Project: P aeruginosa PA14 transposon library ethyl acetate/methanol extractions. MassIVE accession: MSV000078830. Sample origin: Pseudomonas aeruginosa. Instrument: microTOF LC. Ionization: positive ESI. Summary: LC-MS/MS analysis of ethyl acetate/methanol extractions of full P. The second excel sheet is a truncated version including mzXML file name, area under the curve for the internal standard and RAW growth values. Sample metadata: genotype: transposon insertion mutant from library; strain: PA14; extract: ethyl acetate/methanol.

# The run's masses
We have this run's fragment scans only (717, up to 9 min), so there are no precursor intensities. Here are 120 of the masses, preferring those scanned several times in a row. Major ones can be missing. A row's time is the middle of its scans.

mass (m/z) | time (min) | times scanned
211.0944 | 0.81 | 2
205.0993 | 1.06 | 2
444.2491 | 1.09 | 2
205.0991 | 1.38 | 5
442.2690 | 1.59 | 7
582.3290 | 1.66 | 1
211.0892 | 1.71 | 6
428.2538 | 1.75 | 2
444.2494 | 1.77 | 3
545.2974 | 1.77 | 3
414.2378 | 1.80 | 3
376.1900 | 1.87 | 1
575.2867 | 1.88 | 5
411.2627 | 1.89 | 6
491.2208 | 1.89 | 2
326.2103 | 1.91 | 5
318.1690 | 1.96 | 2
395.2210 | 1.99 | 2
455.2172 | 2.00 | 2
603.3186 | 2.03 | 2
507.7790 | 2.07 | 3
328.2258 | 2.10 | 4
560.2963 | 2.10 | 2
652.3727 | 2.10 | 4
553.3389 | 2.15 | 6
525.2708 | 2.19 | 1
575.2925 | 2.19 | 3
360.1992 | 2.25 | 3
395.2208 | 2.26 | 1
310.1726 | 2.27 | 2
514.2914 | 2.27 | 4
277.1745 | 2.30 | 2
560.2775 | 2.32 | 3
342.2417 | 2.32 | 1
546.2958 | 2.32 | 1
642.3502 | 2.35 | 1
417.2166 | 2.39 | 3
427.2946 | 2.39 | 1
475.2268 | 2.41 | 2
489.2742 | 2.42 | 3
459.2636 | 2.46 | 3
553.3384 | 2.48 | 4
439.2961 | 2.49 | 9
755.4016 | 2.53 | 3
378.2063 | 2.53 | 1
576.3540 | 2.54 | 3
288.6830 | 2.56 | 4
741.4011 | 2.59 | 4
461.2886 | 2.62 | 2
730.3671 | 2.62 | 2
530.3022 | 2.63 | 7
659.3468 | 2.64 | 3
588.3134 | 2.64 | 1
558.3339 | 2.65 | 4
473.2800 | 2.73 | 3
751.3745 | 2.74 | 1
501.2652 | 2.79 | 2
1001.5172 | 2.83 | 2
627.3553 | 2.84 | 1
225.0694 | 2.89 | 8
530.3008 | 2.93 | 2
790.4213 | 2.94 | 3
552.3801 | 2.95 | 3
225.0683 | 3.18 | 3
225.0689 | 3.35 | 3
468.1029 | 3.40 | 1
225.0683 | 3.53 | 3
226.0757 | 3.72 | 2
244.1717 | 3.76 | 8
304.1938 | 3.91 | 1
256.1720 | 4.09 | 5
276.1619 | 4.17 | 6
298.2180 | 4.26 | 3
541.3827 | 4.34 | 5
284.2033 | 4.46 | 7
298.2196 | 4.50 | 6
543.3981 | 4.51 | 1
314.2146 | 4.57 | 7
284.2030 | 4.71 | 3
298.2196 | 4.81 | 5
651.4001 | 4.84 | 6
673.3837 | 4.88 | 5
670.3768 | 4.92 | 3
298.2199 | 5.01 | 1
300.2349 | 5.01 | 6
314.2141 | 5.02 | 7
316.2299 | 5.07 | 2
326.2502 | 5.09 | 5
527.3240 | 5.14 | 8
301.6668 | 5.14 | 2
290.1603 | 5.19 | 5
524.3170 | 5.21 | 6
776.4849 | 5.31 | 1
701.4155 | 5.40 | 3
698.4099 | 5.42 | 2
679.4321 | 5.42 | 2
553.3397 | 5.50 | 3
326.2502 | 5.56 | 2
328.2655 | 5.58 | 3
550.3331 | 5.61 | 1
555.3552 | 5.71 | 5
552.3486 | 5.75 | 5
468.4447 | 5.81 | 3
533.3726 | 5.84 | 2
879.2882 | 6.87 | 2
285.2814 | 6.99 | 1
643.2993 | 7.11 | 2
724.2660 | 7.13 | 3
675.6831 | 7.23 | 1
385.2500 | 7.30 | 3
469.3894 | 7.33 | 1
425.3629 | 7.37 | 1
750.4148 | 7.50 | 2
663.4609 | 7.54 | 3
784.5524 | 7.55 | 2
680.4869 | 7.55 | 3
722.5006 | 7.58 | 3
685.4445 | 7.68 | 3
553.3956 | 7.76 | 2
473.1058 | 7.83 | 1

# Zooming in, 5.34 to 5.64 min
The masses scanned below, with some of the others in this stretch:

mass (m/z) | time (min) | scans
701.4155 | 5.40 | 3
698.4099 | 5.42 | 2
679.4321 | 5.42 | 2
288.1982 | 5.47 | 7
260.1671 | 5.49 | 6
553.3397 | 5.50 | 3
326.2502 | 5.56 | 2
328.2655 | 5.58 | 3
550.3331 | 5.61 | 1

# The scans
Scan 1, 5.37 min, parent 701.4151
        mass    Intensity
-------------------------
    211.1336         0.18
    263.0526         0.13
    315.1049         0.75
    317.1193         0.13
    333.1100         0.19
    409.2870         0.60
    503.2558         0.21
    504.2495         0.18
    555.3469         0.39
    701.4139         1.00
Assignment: Tentatively CCCCCCCCCC(CC(=O)O)OC(=O)CC(CCCCCCC)OC1OC(C)C(O)C(O)C1OC1OC(C)C(O)C(O)C1O or a related isomer (C34H62O13, [M+Na]+). A better scan would help confirm this. (p = 0.52).
Candidates for C34H62O13 [M+Na]+, with the chance of each:
CCCCCCCCCC(CC(=O)O)OC(=O)CC(CCCCCCC)OC1OC(C)C(O)C(O)C1OC1OC(C)C(O)C(O)C1O, p=34%
not listed, p=66%
Fragment ions:
m/z 211.1336 C12H19O3+
m/z 555.3469 C28H52NaO9+
m/z 701.4139 C34H62NaO13+ precursor

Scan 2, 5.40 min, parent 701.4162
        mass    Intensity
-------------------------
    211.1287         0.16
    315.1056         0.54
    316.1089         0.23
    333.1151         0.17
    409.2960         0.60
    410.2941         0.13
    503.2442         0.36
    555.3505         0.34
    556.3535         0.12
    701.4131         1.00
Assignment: Tentatively CCCCCCCCCC(CC(=O)O)OC(=O)CC(CCCCCCC)OC1OC(C)C(O)C(O)C1OC1OC(C)C(O)C(O)C1O or a related isomer (C34H62O13, [M+Na]+). (p = 0.52). Likely class: Fatty Acyls.
Candidates for C34H62O13 [M+Na]+, with the chance of each:
CCCCCCCCCC(CC(=O)O)OC(=O)CC(CCCCCCC)OC1OC(C)C(O)C(O)C1OC1OC(C)C(O)C(O)C1O, p=38%
not listed, p=62%
Fragment ions:
m/z 211.1287 C10H20NaO3+
m/z 555.3505 C28H52NaO9+
m/z 701.4131 C34H62NaO13+ precursor

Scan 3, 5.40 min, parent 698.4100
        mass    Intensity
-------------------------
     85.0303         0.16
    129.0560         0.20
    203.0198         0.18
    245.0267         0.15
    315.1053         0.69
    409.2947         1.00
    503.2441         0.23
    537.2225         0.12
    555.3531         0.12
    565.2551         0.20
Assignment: Best ion formula, uncertain: C36H60NO12+. (p = 0.55).
Candidates for C36H56O12 [M+NH4]+, with the chance of each:
CC1OC(OC2C(C)OC(OC3CCC4(C)C(CCC5C4CCC4(C)C(C6=CC(=O)OC6)CCC54O)C3)C(O)C2O)C(CO)C(O)C1O, p=7%
CC1OC(OC2C(O)C(C)OC(OC3CCC4(C)C(CCC5C4CCC4(C)C(C6=CC(=O)OC6)CCC54O)C3)C2O)C(CO)C(O)C1O, p=3%
not listed, p=90%
Fragment ions:
m/z 85.0303 C4H5O2+
m/z 129.0560 C6H9O3+
m/z 203.0198 C7H7O7+
m/z 315.1053 C14H19O8+
m/z 409.2947 C24H41O5+
m/z 503.2441 C24H39O11+
m/z 555.3531 C30H51O9+

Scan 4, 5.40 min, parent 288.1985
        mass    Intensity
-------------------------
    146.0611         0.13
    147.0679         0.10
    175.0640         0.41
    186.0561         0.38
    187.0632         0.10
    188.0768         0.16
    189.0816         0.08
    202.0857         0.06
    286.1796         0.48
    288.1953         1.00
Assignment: Likely calcium adduct ion: CaC17H30N+. (p = 0.56)

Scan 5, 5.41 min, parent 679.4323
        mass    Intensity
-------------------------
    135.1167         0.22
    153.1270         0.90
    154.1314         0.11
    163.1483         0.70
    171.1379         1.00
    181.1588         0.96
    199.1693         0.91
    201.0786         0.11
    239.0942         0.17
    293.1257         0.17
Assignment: Comes out with scan 1, and together they fit one molecule, C34H62O13, as [M+Na]+ there and [M+H]+ here. From this scan alone: Tentatively CCCCCCCCCC(CC(=O)OC(CCCCCCC)CC(=O)O)OC1OC(C)C(O)C(O)C1OC1OC(C)C(O)C(O)C1O or a related isomer (C34H62O13, [M+H]+). (p = 0.52). Likely class: Fatty Acyls.
Candidates for C34H62O13 [M+H]+, with the chance of each:
CCCCCCCCCC(CC(=O)OC(CCCCCCC)CC(=O)O)OC1OC(C)C(O)C(O)C1OC1OC(C)C(O)C(O)C1O, p=18%
CCCCCCCCCC(CC(=O)O)OC(=O)CC(CCCCCCC)OC1OC(C)C(O)C(O)C1OC1OC(C)C(O)C(O)C1O, p=14%
not listed, p=68%
Fragment ions:
m/z 135.1167 C10H15+
m/z 153.1270 C10H17O+
m/z 163.1483 C12H19+
m/z 171.1379 C10H19O2+
m/z 181.1588 C12H21O+
m/z 199.1693 C12H23O2+
m/z 239.0942 C12H15O5+
m/z 293.1257 C12H21O8+

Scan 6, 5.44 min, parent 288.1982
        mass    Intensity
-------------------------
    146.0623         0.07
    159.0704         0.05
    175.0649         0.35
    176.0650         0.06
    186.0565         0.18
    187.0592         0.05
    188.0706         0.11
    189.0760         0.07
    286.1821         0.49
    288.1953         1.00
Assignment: Likely calcium adduct ion: CaC17H30N+. (p = 0.56)

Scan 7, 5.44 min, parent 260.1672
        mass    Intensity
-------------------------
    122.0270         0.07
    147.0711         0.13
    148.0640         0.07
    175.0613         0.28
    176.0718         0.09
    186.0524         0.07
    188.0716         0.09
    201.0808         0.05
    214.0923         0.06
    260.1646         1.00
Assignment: Likely 2-heptyl-3-hydroxy-4(1H)-Quinolone, CCCCCCCc1nc2ccccc2c(O)c1O or a close isomer (C16H21NO2, [M+H]+).

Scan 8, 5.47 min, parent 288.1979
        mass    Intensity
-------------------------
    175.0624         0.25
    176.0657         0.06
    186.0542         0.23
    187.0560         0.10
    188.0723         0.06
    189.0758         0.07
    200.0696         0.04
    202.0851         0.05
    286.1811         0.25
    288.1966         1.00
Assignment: Likely calcium adduct ion: CaC17H30N+. (p = 0.56)

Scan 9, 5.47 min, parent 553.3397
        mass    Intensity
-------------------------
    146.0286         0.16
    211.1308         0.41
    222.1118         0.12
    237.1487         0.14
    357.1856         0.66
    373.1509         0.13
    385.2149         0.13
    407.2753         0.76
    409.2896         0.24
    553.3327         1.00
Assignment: Likely formula C28H50O9 ([M+Na]+, ion C28H50NaO9+). (p = 0.92). Likely class: Fatty Acyls. A better scan would help confirm this.
Candidates for C28H50O9 [M+Na]+, with the chance of each:
CCCCCCC=CCC(CC(=O)OC(CCCCCCC)CC(=O)O)OC1OC(C)C(O)C(O)C1O, p=18%
CCCCCCCC=CC(CC(=O)O)OC(=O)CC(CCCCCCC)OC1OC(C)C(O)C(O)C1O (in silico), p=6%
not listed, p=76%
Fragment ions:
m/z 357.1856 C16H30NaO7+
m/z 407.2753 C22H40NaO5+
m/z 409.2896 C22H42NaO5+
m/z 553.3327 C28H50NaO9+ precursor

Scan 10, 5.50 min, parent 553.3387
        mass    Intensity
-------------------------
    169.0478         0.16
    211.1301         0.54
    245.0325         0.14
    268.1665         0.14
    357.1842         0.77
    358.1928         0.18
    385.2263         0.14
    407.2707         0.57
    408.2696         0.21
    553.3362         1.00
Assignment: Likely formula C28H50O9 ([M+Na]+, ion C28H50NaO9+). (p = 0.91). Likely class: Fatty Acyls. A better scan would help confirm this.
Candidates for C28H50O9 [M+Na]+, with the chance of each:
CCCCCCC=CCC(CC(=O)OC(CCCCCCC)CC(=O)O)OC1OC(C)C(O)C(O)C1O, p=18%
CCCCCCCC=CC(CC(=O)O)OC(=O)CC(CCCCCCC)OC1OC(C)C(O)C(O)C1O (in silico), p=6%
not listed, p=76%
Fragment ions:
m/z 211.1301 C10H20NaO3+
m/z 357.1842 C16H30NaO7+
m/z 385.2263 C20H33O7+
m/z 553.3362 C28H50NaO9+ precursor

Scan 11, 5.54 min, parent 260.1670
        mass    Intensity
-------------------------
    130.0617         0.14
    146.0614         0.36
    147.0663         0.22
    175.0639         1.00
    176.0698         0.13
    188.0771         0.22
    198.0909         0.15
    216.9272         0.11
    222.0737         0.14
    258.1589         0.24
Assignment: Likely 2-heptyl-3-hydroxy-4(1H)-Quinolone, CCCCCCCc1nc2ccccc2c(O)c1O or a close isomer (C16H21NO2, [M+H]+). (p = 0.71). Likely class: Quinolines and derivatives.
Candidates for C16H21NO2 [M+H]+, with the chance of each:
2-heptyl-3-hydroxy-4(1H)-Quinolone, CCCCCCCc1nc2ccccc2c(O)c1O, p=44%
not listed, p=56%
Fragment ions:
m/z 146.0614 C9H8NO+
m/z 198.0909 C13H12NO+

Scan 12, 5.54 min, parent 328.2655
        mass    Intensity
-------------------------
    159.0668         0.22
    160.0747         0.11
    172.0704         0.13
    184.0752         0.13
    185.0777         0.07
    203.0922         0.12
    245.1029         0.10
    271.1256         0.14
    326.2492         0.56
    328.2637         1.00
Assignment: Best ion formula, uncertain: C22H34NO+. A better scan would help confirm this.

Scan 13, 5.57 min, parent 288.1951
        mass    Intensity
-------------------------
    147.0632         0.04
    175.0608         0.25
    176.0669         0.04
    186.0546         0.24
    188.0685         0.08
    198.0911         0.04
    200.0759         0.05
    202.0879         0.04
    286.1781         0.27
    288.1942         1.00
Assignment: Ion formula C18H26NO2+; adduct and structure open.

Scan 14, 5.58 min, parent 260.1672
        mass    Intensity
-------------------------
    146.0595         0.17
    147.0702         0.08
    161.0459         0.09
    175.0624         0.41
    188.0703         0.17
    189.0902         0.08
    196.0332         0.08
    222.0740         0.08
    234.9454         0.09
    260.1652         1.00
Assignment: Best ion formula, uncertain: C16H22NO2+. (p = 0.55).
Candidates for C16H21NO2 [M+H]+, with the chance of each:
2-heptyl-3-hydroxy-4(1H)-Quinolone, CCCCCCCc1nc2ccccc2c(O)c1O, p=30%
not listed, p=70%
Fragment ions:
m/z 146.0595 C9H8NO+
m/z 188.0703 C11H10NO2+ (loss of C5H12)
m/z 189.0902 C12H13O2+ (loss of C4H9N)
m/z 260.1652 C16H22NO2+ precursor

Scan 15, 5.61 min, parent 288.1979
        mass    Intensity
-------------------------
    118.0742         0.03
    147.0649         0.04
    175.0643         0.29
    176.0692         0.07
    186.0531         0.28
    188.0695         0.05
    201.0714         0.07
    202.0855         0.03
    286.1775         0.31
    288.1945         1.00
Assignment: Likely calcium adduct ion: CaC17H30N+. (p = 0.56)

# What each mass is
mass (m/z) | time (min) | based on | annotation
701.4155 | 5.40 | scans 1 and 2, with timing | tentatively CCCCCCCCCC(CC(=O)O)OC(=O)CC(CCCCCCC)OC1OC(C)C(O)C(O)C1OC1OC(C)C(O)C(O)C1O or an isomer, C34H62O13 [M+Na]+, though it may just be [M+Na]+ of the molecule that gives 679.4321 (C34H62O13)
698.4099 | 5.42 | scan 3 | tentatively C36H60NO12+
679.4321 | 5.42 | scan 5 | tentatively CCCCCCCCCC(CC(=O)OC(CCCCCCC)CC(=O)O)OC1OC(C)C(O)C(O)C1OC1OC(C)C(O)C(O)C1O or an isomer, C34H62O13 [M+H]+
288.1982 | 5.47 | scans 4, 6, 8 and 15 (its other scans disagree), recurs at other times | probably a calcium adduct ion (perhaps background, or a peak's tail)
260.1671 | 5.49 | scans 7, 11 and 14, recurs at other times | likely 2-heptyl-3-hydroxy-4(1H)-Quinolone or an isomer, C16H21NO2 [M+H]+ (perhaps background, or a peak's tail)
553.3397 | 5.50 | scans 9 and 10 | probably C28H50O9 [M+Na]+
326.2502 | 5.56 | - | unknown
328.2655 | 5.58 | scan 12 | tentatively C22H34NO+
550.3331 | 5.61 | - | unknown